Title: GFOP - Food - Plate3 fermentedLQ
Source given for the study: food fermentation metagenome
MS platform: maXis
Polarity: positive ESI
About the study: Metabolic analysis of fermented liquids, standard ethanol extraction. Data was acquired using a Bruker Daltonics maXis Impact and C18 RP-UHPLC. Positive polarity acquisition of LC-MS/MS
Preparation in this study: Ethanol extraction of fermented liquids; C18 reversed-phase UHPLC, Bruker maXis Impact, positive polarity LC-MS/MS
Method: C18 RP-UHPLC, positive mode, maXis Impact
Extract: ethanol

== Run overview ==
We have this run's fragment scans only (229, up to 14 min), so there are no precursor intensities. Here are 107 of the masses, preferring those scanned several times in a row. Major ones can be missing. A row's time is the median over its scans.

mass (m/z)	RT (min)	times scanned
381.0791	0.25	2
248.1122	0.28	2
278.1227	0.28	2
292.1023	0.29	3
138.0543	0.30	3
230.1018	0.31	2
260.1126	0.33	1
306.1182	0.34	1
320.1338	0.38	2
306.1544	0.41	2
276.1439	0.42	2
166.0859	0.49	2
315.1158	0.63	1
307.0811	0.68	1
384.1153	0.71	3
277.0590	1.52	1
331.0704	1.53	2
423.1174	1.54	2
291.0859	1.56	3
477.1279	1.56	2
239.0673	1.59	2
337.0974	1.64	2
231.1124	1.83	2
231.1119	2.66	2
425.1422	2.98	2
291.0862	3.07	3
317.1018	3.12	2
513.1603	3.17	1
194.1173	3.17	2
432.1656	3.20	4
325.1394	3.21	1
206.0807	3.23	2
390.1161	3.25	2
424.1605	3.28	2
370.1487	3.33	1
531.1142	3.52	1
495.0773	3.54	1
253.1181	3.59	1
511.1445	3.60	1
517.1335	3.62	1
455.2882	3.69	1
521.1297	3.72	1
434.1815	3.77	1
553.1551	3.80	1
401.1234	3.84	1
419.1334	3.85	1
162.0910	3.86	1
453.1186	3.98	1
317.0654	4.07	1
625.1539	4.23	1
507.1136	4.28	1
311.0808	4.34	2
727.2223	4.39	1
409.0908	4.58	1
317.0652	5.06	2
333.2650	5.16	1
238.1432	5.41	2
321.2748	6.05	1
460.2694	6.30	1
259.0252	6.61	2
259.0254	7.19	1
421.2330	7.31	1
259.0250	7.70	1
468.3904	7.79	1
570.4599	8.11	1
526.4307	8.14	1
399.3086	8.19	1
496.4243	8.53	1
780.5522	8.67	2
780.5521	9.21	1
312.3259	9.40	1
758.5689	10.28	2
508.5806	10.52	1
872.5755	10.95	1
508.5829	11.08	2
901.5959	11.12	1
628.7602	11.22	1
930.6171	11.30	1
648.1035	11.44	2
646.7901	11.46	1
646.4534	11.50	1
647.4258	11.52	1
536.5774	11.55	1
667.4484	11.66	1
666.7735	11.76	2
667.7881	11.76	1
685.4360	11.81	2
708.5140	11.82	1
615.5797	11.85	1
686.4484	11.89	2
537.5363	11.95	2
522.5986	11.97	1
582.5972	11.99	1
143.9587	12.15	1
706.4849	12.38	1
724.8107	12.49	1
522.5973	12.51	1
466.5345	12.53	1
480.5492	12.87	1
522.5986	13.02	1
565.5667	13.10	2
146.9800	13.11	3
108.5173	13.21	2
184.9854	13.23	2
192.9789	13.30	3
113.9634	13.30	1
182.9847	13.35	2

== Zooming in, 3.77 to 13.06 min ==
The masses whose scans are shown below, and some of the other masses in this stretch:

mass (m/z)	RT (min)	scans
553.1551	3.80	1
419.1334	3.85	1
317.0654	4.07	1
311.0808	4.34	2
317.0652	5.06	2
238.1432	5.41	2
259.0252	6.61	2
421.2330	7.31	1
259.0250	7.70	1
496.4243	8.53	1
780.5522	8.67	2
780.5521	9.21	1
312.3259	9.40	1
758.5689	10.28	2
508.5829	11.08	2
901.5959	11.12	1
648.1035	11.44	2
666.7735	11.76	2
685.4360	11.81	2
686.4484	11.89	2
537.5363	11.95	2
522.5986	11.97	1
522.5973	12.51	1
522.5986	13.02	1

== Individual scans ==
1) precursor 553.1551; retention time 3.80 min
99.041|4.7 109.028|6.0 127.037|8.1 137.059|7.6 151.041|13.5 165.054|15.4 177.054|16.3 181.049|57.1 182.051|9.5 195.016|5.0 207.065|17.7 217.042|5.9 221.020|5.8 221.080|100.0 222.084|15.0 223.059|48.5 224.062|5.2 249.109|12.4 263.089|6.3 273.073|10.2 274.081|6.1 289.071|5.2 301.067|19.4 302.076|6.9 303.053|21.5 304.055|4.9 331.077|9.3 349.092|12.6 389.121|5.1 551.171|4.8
Tentative composition C25H29O14+. (p = 0.84).
Fragment ions:
109.028: C6H5O2+
127.037: C6H7O3+
137.059: C8H9O2+
165.054: C9H9O3+
177.054: C10H9O3+
181.049: C9H9O4+
207.065: C11H11O4+
221.080: C12H13O4+
223.059: C11H11O5+
263.089: C14H15O5+
273.073: C15H13O5+
289.071: C15H13O6+
301.067: C16H13O6+
303.053: C8H15O12+
349.092: C17H17O8+
389.121: C20H21O8+ loss of C5H8O6

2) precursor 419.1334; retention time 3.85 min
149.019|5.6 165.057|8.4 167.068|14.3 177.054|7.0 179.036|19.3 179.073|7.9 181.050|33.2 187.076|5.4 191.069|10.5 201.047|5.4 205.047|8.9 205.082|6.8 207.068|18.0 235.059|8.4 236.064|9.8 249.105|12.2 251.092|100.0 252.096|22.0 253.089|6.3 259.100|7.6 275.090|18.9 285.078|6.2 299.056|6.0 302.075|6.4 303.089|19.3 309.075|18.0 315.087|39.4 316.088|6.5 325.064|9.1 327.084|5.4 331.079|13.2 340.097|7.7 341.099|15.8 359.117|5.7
C21H23O9+; most likely C21H22O9 as [M+H]+. No structure assigned. (p = 0.85).
Fragment ions:
177.054: C10H9O3+
181.050: C9H9O4+
187.076: C12H11O2+
191.069: C11H11O3+
235.059: C12H11O5+ loss of C9H12O4
251.092: C13H15O5+ loss of C8H8O4
275.090: C15H15O5+ loss of C6H8O4
299.056: C16H11O6+ loss of C5H12O3
309.075: C18H13O5+
315.087: C17H15O6+ loss of C4H8O3
327.084: C18H15O6+ loss of C3H8O3
331.079: C17H15O7+ loss of C4H8O2
341.099: C19H17O6+ loss of C2H6O3

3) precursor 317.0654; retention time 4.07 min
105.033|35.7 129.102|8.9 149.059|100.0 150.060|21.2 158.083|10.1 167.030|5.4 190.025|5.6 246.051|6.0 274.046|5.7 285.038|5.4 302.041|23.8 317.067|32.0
Tentative composition C16H13O7+. (p = 0.76).
Fragment ions:
105.033: C7H5O+
149.059: C9H9O2+ loss of C7H4O5
285.038: C15H9O6+ loss of CH4O
317.067: C16H13O7+ precursor

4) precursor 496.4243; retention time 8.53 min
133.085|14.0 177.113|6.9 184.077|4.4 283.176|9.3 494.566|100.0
Tentative composition C26H58NO7+. Much of the strong signal is not assigned to this ion.

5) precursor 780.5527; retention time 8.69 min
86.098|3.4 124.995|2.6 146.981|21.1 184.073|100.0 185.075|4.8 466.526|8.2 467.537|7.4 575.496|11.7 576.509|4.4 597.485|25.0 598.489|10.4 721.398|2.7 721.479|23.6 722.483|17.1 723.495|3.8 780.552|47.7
Tentative composition C42H80NNaO8P+. (p = 0.62). Class: Glycerophospholipids.
Fragment ions:
146.981: C2H5NaO4P+
721.479: C39H71NaO8P+ loss of C3H9N
780.552: C42H80NNaO8P+ precursor

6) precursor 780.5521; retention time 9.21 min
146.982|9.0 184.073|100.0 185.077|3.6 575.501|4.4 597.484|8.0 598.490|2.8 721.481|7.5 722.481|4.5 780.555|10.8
Tentative composition C42H80NNaO8P+. (p = 0.62). Class: Glycerophospholipids.
Fragment ions:
146.982: C2H5NaO4P+
721.481: C39H71NaO8P+ loss of C3H9N
780.555: C42H80NNaO8P+ precursor

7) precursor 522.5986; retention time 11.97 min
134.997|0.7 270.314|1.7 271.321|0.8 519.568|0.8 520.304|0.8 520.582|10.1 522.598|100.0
The ion is C36H76N+.

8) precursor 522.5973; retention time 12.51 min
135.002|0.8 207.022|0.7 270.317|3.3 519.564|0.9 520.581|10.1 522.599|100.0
The ion is C36H76N+.

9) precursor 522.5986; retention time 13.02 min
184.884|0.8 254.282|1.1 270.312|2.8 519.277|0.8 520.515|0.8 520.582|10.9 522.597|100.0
The ion is C36H76N+.

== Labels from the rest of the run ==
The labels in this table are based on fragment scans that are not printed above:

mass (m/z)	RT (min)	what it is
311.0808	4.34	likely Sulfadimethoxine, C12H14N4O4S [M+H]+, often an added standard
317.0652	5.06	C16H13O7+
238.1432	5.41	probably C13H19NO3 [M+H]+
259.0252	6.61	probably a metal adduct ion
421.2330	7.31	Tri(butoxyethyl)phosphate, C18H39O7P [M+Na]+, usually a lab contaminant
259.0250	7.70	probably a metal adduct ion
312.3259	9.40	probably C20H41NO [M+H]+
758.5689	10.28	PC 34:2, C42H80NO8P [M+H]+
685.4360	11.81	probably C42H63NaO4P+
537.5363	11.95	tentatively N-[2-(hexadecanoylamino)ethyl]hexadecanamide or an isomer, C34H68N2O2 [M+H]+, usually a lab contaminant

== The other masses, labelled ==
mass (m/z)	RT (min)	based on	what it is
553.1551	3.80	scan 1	tentatively C25H29O14+
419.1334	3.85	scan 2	probably C21H22O9 [M+H]+
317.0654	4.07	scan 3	tentatively C16H13O7+
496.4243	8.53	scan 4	tentatively C26H58NO7+ (the spectrum may be mixed)
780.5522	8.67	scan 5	tentatively C42H80NNaO8P+
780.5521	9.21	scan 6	tentatively C42H80NNaO8P+
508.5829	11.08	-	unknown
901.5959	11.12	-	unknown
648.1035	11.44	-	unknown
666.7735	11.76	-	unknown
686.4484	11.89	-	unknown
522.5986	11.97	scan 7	probably C36H76N+
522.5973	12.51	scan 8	probably C36H76N+
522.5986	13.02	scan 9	probably C36H76N+